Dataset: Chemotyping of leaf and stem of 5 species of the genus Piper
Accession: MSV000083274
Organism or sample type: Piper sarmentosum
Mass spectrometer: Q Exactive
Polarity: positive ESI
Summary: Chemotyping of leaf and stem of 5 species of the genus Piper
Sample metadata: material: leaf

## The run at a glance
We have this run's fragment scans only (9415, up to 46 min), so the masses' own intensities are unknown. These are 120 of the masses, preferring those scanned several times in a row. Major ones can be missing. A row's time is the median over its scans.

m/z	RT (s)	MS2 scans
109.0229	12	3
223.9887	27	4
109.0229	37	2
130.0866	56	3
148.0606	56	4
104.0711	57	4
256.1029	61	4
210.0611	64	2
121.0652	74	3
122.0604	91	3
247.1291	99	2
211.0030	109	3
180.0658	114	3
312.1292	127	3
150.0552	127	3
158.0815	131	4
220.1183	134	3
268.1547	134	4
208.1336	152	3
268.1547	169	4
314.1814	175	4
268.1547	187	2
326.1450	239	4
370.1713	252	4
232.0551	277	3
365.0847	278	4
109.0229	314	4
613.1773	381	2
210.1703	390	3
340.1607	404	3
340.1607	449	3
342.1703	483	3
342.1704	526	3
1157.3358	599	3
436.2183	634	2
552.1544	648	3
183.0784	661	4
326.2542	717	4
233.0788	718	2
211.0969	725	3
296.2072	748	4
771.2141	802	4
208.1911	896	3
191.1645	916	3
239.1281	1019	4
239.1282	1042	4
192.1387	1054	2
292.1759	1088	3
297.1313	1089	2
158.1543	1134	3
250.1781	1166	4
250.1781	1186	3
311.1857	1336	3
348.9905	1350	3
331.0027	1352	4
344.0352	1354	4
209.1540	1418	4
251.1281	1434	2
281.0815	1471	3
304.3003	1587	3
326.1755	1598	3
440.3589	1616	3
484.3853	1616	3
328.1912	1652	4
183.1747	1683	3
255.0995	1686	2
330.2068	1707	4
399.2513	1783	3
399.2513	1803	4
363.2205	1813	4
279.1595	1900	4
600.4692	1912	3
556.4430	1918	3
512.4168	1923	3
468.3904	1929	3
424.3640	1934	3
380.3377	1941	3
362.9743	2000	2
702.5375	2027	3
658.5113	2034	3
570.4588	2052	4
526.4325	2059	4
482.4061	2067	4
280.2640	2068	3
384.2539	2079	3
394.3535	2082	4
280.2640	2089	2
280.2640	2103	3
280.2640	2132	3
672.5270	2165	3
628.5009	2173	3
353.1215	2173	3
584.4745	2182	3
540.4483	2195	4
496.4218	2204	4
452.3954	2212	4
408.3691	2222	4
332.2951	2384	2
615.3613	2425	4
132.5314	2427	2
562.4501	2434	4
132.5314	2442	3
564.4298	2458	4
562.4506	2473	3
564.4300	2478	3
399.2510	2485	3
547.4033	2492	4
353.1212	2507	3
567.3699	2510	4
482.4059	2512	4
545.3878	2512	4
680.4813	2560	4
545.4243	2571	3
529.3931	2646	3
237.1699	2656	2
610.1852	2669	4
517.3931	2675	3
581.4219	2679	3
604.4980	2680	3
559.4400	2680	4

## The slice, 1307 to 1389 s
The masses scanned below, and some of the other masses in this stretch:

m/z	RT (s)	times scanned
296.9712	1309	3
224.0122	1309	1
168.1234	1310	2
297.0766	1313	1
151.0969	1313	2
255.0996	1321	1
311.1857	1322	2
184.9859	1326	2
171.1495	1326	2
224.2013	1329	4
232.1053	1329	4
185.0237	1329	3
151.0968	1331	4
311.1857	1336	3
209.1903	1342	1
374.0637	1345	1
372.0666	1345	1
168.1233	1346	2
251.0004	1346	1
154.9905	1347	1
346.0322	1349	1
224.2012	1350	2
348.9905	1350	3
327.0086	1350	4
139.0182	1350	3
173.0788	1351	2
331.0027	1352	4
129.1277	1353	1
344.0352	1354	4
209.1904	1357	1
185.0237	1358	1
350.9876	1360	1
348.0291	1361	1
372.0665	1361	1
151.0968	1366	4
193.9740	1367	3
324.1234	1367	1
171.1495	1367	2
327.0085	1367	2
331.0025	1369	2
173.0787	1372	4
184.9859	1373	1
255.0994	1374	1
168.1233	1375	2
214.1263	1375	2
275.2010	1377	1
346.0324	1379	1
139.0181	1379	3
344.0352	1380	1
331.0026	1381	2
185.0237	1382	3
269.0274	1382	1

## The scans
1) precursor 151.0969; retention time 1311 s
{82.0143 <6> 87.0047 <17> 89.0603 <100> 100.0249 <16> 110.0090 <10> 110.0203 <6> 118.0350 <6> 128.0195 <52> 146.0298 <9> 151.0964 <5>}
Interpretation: Likely Triethylene glycol, OCCOCCOCCO (C6H14O4, [M+H]+). Likely class: Organooxygen compounds.
Peak formulas, by exact mass:
- 89.0603 = C4H9O2+ from *CCOCCO
- 151.0964 = C6H15O4+ (precursor)
Chance of each structure for C6H14O4 [M+H]+:
- Triethylene glycol, OCCOCCOCCO: 0.79
- not listed: 0.21

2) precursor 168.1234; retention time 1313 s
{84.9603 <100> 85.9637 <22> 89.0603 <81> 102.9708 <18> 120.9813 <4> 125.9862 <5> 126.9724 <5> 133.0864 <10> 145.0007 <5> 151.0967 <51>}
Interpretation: Ion C6H18NO4+, likely [M+NH4]+ of C6H14O4; structure open. Much of the strong signal is not assigned to this ion.

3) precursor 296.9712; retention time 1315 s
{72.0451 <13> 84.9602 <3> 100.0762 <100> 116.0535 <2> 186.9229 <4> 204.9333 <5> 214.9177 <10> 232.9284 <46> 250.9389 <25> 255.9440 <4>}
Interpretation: Likely inorganic or metal-containing ion.

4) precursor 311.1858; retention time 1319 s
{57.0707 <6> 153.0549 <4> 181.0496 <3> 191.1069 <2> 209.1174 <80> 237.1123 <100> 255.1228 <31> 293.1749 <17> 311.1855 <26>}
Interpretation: Ion C17H27O5+, likely [M+H]+ of C17H26O5; structure open.
Peak formulas, by exact mass:
- 57.0707 = C4H9+
- 209.1174 = C12H17O3+
- 237.1123 = C13H17O4+
- 255.1228 = C13H19O5+
- 293.1749 = C17H25O4+
- 311.1855 = C17H27O5+ (precursor)

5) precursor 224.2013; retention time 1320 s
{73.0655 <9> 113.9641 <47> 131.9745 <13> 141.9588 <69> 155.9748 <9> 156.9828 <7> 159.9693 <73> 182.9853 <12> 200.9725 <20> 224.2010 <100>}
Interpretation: Ion formula C14H26NO+; adduct and structure open. Much of the strong signal is not assigned to this ion.

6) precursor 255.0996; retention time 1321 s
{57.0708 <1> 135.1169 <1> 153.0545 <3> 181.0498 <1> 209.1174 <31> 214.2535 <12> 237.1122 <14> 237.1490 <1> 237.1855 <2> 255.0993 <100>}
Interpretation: Ion formula C14H16NaO3+; adduct and structure open. Another ion of the same compound would help confirm this.

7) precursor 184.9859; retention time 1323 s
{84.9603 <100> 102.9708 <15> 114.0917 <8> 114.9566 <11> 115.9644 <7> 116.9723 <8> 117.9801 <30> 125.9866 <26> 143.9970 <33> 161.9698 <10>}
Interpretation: Likely inorganic or metal-containing ion.

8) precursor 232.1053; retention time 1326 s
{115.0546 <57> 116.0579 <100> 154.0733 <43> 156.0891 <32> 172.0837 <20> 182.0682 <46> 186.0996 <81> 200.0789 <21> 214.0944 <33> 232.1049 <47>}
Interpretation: Ion formula C14H15O3+; adduct and structure open. What was isolated is the M+1 isotope of that ion.

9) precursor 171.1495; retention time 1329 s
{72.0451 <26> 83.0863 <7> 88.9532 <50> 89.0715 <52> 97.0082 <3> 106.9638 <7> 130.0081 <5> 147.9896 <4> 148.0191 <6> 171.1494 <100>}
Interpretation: Tentatively 3-Cyclohexyl-1,1-dimethylurea, CN(C)C(=O)NC1CCCCC1 (C9H18N2O, [M+H]+).
Peak formulas, by exact mass:
- 72.0451 = C3H6NO+
- 83.0863 = C6H11+
- 89.0715 = C3H9N2O+
- 171.1494 = C9H19N2O+ (precursor)
Chance of each structure for C9H18N2O [M+H]+:
- 3-Cyclohexyl-1,1-dimethylurea, CN(C)C(=O)NC1CCCCC1: 0.52
- not listed: 0.48

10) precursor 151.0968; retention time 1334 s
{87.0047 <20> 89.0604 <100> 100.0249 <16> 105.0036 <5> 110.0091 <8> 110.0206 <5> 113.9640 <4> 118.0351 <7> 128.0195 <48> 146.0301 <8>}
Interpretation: Likely Triethylene glycol, OCCOCCOCCO (C6H14O4, [M+H]+).
Peak formulas, by exact mass:
- 89.0604 = C4H9O2+ from *CCOCCO
Chance of each structure for C6H14O4 [M+H]+:
- Triethylene glycol, OCCOCCOCCO: 0.79
- not listed: 0.21

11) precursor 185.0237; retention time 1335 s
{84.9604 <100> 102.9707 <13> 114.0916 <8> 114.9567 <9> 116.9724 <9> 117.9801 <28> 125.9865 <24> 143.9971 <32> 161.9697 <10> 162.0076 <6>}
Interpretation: Likely inorganic or metal-containing ion.

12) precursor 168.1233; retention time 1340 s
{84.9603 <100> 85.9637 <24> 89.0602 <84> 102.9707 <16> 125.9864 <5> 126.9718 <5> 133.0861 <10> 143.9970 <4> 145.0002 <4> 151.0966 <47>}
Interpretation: Ion C6H18NO4+, likely [M+NH4]+ of C6H14O4; structure open. Much of the strong signal is not assigned to this ion.

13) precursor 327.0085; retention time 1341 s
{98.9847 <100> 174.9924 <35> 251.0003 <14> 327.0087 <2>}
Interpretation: Ion formula probably C9H19Cl3O4P+.

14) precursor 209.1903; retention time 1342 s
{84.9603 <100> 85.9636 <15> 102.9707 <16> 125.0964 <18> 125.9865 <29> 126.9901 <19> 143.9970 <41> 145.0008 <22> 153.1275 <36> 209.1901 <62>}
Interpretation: Ion formula C14H25O+; adduct and structure open. Much of the strong signal is not assigned to this ion.

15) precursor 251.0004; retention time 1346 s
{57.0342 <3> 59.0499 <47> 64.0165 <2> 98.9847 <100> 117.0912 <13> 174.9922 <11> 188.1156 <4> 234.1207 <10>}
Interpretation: Likely inorganic or metal-containing ion. This scan alone may not settle the call.

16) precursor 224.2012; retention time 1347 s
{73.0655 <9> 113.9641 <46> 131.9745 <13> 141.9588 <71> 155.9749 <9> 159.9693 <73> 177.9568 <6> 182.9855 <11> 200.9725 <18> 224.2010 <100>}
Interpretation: Ion formula C14H26NO+; adduct and structure open. Much of the strong signal is not assigned to this ion.

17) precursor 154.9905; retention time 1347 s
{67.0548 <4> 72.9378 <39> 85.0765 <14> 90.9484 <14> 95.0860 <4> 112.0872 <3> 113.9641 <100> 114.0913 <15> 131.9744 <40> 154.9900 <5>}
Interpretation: Likely iron adduct ion: FeC4H7N2O+.

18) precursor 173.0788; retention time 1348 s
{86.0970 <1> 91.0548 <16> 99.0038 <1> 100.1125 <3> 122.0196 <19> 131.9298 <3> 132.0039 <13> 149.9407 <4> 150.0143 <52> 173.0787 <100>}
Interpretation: Ion formula C6H14NaO4+; adduct and structure open. Another ion of the same compound would help confirm this. Much of the strong signal is not assigned to this ion.

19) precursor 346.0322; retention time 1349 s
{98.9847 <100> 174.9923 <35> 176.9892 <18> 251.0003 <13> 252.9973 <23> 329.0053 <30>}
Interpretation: Ion formula C9H22Cl3NO4P+; adduct and structure open. What was isolated is the M+2 isotope of that ion.

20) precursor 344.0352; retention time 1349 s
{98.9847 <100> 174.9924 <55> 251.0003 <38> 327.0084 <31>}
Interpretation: Ion C9H22Cl3NO4P+, likely [M+NH4]+ of C9H18Cl3O4P; structure open.
Peak formulas, by exact mass:
- 327.0084 = C9H19Cl3O4P+

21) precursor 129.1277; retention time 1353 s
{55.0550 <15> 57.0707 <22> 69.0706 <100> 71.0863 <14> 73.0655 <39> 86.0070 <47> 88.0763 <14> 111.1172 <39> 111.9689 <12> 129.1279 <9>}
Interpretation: Ion formula C8H17O+; adduct and structure open.
Peak formulas, by exact mass:
- 55.0550 = C4H7+
- 57.0707 = C4H9+
- 69.0706 = C5H9+
- 71.0863 = C5H11+
- 73.0655 = C4H9O+
- 111.1172 = C8H15+
- 129.1279 = C8H17O+ (precursor)

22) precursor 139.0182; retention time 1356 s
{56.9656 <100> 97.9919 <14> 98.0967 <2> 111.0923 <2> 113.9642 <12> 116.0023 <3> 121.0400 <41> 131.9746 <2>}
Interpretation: Likely calcium adduct ion: CaC4H7N2O+.

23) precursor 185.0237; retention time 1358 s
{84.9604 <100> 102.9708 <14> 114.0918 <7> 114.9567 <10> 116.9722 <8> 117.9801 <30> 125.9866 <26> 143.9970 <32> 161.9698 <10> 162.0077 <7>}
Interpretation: Likely inorganic or metal-containing ion.

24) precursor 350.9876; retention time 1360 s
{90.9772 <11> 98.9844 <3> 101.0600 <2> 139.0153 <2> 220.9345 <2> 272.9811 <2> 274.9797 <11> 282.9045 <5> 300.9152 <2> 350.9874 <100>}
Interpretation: Ion formula probably C9H18Cl3NaO4P+. What was isolated is the M+2 isotope of that ion.

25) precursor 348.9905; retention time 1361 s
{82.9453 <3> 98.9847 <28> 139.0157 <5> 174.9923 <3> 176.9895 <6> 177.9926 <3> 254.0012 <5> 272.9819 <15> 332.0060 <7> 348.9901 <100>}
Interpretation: Elutes with scan 20, and together they fit one molecule, C9H18Cl3O4P, as [M+NH4]+ there and [M+Na]+ here. The ion is then C9H18Cl3NaO4P+.

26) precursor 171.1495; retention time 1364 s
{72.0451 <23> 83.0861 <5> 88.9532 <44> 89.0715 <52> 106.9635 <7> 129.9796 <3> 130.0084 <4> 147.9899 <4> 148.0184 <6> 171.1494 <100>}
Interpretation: Tentatively 3-Cyclohexyl-1,1-dimethylurea, CN(C)C(=O)NC1CCCCC1 (C9H18N2O, [M+H]+).
Peak formulas, by exact mass:
- 72.0451 = C3H6NO+
- 83.0861 = C6H11+
- 89.0715 = C3H9N2O+
- 171.1494 = C9H19N2O+ (precursor)
Chance of each structure for C9H18N2O [M+H]+:
- 3-Cyclohexyl-1,1-dimethylurea, CN(C)C(=O)NC1CCCCC1: 0.52
- not listed: 0.48

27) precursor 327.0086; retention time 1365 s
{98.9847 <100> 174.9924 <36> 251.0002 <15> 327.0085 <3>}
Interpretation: Ion formula probably C9H19Cl3O4P+.

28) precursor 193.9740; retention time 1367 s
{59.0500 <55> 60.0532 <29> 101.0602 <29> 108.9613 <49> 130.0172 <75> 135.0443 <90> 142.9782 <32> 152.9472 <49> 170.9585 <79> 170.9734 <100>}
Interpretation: No confident formula. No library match.

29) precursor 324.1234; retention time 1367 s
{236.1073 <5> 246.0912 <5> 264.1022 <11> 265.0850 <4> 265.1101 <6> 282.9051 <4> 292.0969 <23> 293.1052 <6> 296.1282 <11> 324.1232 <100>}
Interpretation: Ion formula C19H18NO4+; adduct and structure open.
Peak formulas, by exact mass:
- 236.1073 = C16H14NO+
- 246.0912 = C17H12NO+
- 264.1022 = C17H14NO2+
- 265.1101 = C17H15NO2+•
- 292.0969 = C18H14NO3+
- 293.1052 = C18H15NO3+•
- 296.1282 = C18H18NO3+
- 324.1232 = C19H18NO4+ (precursor)

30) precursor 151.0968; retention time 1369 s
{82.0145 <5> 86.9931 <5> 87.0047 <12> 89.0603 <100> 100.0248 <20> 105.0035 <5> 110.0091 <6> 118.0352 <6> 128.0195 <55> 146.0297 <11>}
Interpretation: Likely Triethylene glycol, OCCOCCOCCO (C6H14O4, [M+H]+). Likely class: Organooxygen compounds.
Peak formulas, by exact mass:
- 89.0603 = C4H9O2+ from *CCOCCO
Chance of each structure for C6H14O4 [M+H]+:
- Triethylene glycol, OCCOCCOCCO: 0.80
- not listed: 0.20

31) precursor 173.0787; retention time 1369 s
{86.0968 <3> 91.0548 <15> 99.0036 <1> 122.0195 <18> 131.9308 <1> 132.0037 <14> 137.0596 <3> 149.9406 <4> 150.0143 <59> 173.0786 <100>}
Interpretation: Ion formula C6H14NaO4+; adduct and structure open. Another ion of the same compound would help confirm this. Much of the strong signal is not assigned to this ion.

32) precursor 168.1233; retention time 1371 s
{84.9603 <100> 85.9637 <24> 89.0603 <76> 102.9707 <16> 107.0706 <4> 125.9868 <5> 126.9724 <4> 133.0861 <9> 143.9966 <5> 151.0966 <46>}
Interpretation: Ion C6H18NO4+, likely [M+NH4]+ of C6H14O4; structure open. Much of the strong signal is not assigned to this ion.

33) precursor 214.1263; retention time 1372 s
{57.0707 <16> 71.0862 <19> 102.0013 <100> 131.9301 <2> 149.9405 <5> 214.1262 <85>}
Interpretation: C11H19NOS, seen as [M+H]+; assigned to Octhilinone, CCCCCCCCn1sccc1=O.
Peak formulas, by exact mass:
- 57.0707 = C4H9+ from *CCCC
- 71.0862 = C5H11+ from *CCCCC
- 102.0013 = C3H4NOS+
- 214.1262 = C11H20NOS+ (precursor)
Chance of each structure for C11H19NOS [M+H]+:
- Octhilinone, CCCCCCCCn1sccc1=O: 0.97
- not listed: 0.03

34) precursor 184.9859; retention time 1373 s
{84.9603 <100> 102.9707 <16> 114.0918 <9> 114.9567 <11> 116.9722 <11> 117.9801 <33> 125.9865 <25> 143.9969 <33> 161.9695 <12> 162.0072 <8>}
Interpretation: Likely inorganic or metal-containing ion.

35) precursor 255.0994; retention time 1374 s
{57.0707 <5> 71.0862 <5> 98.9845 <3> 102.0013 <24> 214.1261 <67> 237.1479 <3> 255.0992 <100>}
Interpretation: Ion formula C14H16NaO3+; adduct and structure open. Another ion of the same compound would help confirm this.

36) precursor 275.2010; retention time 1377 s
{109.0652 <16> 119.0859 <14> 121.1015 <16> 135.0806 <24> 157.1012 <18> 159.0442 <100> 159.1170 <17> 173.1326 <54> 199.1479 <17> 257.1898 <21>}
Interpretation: Ion formula C18H27O2+; adduct and structure open. Likely class: Prenol lipids.
Peak formulas, by exact mass:
- 109.0652 = C7H9O+
- 119.0859 = C9H11+
- 121.1015 = C9H13+
- 135.0806 = C9H11O+
- 157.1012 = C12H13+
- 159.1170 = C12H15+
- 173.1326 = C13H17+
- 199.1479 = C15H19+
- 257.1898 = C18H25O+

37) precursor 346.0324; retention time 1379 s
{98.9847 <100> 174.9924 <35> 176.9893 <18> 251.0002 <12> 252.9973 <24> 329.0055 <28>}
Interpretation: Ion formula probably C9H22Cl3NO4P+. What was isolated is the M+2 isotope of that ion.

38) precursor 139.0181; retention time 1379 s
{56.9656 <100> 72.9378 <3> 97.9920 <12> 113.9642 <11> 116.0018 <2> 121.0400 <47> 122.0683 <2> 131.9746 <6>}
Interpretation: Likely calcium adduct ion: CaC4H7N2O+.

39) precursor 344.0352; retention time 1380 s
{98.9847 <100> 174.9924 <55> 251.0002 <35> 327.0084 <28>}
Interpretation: Ion C9H22Cl3NO4P+, likely [M+NH4]+ of C9H18Cl3O4P; structure open. Likely class: Organic phosphoric acids and derivatives.
Peak formulas, by exact mass:
- 327.0084 = C9H19Cl3O4P+

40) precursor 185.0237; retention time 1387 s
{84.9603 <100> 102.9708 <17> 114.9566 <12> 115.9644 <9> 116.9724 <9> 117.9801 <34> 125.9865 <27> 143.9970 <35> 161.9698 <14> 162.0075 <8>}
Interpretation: Likely inorganic or metal-containing ion.

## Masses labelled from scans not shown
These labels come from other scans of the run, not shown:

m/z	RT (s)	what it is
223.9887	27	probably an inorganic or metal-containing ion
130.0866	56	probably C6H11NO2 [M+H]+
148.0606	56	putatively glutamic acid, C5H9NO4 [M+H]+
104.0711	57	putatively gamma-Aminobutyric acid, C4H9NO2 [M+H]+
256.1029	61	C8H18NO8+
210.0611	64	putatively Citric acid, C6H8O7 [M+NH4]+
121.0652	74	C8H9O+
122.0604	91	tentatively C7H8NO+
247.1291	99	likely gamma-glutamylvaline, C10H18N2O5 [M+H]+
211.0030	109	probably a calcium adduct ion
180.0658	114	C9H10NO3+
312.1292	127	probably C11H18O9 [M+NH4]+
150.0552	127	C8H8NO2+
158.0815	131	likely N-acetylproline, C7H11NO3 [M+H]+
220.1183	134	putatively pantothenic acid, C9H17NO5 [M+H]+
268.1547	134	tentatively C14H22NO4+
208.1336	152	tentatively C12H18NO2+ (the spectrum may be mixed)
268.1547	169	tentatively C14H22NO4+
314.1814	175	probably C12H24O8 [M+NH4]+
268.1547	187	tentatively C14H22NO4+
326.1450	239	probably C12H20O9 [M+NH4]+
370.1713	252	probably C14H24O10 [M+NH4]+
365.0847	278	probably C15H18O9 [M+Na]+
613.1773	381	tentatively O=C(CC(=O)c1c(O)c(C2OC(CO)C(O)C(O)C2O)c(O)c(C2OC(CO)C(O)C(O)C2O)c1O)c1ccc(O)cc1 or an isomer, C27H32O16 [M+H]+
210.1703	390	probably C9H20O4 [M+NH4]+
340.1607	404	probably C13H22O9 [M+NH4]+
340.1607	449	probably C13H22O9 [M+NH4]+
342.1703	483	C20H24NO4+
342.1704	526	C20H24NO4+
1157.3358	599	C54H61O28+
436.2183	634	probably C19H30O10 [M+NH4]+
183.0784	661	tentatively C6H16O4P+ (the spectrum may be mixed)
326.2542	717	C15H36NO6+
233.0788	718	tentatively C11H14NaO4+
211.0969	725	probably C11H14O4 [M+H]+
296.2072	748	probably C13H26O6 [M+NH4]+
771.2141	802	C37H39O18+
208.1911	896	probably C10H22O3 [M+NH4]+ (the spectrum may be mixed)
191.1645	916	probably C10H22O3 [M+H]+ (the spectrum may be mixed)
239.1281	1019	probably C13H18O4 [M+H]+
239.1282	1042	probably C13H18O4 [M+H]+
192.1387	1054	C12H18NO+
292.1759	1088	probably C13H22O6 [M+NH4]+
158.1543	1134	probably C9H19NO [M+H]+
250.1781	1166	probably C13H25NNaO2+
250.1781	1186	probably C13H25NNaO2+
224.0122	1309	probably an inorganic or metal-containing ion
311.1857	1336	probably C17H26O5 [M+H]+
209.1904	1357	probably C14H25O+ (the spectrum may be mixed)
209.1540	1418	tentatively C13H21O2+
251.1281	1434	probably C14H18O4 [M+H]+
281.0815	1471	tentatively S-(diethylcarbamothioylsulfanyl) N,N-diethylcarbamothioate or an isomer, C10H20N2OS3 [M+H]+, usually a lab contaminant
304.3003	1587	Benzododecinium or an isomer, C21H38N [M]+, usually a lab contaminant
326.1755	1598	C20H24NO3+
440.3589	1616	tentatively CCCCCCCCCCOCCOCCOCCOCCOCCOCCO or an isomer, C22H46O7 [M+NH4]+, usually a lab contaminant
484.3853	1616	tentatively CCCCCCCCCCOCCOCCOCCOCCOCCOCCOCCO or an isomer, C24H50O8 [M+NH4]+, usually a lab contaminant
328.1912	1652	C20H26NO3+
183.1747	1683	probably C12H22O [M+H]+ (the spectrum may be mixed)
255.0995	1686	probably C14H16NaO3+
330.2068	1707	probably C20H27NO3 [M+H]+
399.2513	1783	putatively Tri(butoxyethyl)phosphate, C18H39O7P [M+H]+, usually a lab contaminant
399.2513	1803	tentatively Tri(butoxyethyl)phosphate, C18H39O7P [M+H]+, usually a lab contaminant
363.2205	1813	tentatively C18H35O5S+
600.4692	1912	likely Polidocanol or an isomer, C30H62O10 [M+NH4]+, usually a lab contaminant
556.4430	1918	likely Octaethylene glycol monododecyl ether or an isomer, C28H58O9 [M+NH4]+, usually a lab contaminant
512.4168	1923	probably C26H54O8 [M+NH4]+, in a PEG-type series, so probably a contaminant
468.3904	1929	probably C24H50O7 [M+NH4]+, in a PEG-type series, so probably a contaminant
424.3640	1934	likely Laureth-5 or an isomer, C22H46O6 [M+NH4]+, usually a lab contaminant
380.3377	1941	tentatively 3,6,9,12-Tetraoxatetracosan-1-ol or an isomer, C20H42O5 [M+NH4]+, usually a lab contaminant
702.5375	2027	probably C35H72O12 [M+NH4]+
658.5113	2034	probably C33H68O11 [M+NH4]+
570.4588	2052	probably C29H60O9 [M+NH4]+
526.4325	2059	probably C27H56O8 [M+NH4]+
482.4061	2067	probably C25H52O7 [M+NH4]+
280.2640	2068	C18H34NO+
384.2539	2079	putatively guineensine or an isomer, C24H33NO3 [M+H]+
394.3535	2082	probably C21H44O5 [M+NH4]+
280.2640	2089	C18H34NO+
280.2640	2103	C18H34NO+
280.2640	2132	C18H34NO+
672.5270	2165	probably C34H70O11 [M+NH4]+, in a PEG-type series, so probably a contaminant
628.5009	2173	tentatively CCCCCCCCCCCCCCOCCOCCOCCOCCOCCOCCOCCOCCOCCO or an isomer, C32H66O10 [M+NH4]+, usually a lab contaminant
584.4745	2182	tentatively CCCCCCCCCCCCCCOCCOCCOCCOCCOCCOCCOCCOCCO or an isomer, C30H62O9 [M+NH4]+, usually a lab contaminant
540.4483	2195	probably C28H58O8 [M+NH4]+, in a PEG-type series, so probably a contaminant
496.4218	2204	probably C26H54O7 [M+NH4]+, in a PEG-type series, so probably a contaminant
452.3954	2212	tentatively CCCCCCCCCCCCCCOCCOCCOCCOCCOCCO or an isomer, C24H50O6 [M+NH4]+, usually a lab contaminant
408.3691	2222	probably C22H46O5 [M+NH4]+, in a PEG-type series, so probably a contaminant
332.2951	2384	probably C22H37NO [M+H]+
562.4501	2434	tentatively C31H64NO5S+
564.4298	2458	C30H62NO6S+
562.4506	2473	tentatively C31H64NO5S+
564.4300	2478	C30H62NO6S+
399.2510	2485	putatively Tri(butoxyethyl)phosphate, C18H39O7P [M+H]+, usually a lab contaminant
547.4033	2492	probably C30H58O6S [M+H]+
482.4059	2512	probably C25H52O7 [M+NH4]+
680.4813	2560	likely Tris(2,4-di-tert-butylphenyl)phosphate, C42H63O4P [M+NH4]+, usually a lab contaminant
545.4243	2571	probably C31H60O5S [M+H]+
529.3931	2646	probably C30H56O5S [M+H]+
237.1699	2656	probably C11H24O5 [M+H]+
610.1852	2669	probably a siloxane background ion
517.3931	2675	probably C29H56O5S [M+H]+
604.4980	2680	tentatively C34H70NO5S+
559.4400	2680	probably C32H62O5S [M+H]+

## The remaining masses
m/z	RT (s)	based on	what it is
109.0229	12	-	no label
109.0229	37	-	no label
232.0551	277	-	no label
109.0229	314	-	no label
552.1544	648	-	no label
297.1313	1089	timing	probably [M+Na]+ of the molecule that gives 292.1759 (C13H22O6)
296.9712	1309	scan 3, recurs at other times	probably an inorganic or metal-containing ion (perhaps background, or a peak's tail)
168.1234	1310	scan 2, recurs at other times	probably C6H14O4 [M+NH4]+ (the spectrum may be mixed) (perhaps background, or a peak's tail)
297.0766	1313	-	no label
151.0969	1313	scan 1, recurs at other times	likely Triethylene glycol, C6H14O4 [M+H]+, usually a lab contaminant (perhaps background, or a peak's tail)
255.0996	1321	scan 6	probably C14H16NaO3+
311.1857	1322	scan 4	probably C17H26O5 [M+H]+
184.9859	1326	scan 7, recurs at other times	probably an inorganic or metal-containing ion (perhaps background, or a peak's tail)
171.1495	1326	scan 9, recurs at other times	tentatively 3-Cyclohexyl-1,1-dimethylurea, C9H18N2O [M+H]+ (perhaps background, or a peak's tail)
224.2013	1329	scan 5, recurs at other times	probably C14H26NO+ (the spectrum may be mixed) (perhaps background, or a peak's tail)
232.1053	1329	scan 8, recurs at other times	perhaps an isotope peak of C14H15O3+ (perhaps background, or a peak's tail)
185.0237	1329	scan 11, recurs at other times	probably an inorganic or metal-containing ion (perhaps background, or a peak's tail)
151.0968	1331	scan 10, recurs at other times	likely Triethylene glycol, C6H14O4 [M+H]+, usually a lab contaminant (perhaps background, or a peak's tail)
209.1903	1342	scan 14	probably C14H25O+ (the spectrum may be mixed)
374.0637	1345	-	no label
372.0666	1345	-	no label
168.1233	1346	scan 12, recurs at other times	probably C6H14O4 [M+NH4]+ (the spectrum may be mixed) (perhaps background, or a peak's tail)
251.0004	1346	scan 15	probably an inorganic or metal-containing ion
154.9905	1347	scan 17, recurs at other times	probably an iron adduct ion (perhaps background, or a peak's tail)
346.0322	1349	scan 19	perhaps an isotope peak of C9H22Cl3NO4P+
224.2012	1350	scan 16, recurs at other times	probably C14H26NO+ (the spectrum may be mixed) (perhaps background, or a peak's tail)
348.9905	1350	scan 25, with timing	probably [M+Na]+ of the molecule that gives 344.0352 (C9H18Cl3O4P)
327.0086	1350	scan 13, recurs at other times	tentatively C9H19Cl3O4P+ (perhaps background, or a peak's tail)
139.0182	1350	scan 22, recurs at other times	probably a calcium adduct ion (perhaps background, or a peak's tail)
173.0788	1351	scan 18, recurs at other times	probably C6H14NaO4+ (the spectrum may be mixed) (perhaps background, or a peak's tail)
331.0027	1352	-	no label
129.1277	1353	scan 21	C8H17O+
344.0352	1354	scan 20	probably C9H18Cl3O4P [M+NH4]+
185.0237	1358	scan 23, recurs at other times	probably an inorganic or metal-containing ion (perhaps background, or a peak's tail)
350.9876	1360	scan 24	perhaps an isotope peak of C9H18Cl3NaO4P+
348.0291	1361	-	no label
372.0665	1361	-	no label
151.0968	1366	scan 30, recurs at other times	likely Triethylene glycol, C6H14O4 [M+H]+, usually a lab contaminant (perhaps background, or a peak's tail)
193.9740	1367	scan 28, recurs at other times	no label (perhaps background, or a peak's tail)
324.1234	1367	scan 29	C19H18NO4+
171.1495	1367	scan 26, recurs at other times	tentatively 3-Cyclohexyl-1,1-dimethylurea, C9H18N2O [M+H]+ (perhaps background, or a peak's tail)
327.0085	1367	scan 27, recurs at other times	tentatively C9H19Cl3O4P+ (perhaps background, or a peak's tail)
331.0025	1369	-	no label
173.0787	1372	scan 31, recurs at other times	probably C6H14NaO4+ (the spectrum may be mixed) (perhaps background, or a peak's tail)
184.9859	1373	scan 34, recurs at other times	probably an inorganic or metal-containing ion (perhaps background, or a peak's tail)
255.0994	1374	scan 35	probably C14H16NaO3+
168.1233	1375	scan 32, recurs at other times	probably C6H14O4 [M+NH4]+ (the spectrum may be mixed) (perhaps background, or a peak's tail)
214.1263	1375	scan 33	Octhilinone, C11H19NOS [M+H]+, usually a lab contaminant
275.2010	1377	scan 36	C18H27O2+
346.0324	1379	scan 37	perhaps an isotope peak of C9H22Cl3NO4P+
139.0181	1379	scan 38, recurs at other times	probably a calcium adduct ion (perhaps background, or a peak's tail)
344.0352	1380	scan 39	probably C9H18Cl3O4P [M+NH4]+
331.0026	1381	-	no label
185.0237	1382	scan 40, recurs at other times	probably an inorganic or metal-containing ion (perhaps background, or a peak's tail)
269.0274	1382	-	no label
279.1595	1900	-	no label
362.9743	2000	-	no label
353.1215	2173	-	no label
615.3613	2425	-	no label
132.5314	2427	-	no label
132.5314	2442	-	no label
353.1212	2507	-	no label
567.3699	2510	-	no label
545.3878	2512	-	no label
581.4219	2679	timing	probably [M+Na]+ of the molecule that gives 559.4400 (C32H62O5S)

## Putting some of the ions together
- At 1088 s, 2 masses probably come from one molecule, C13H22O6: 292.1759 [M+NH4]+ and 297.1313 [M+Na]+.
- At 1354 s, 2 masses probably come from one molecule, C9H18Cl3O4P: 344.0352 [M+NH4]+ and 348.9905 [M+Na]+.
- At 2680 s, 2 masses probably come from one molecule, C32H62O5S: 559.4400 [M+H]+ and 581.4219 [M+Na]+.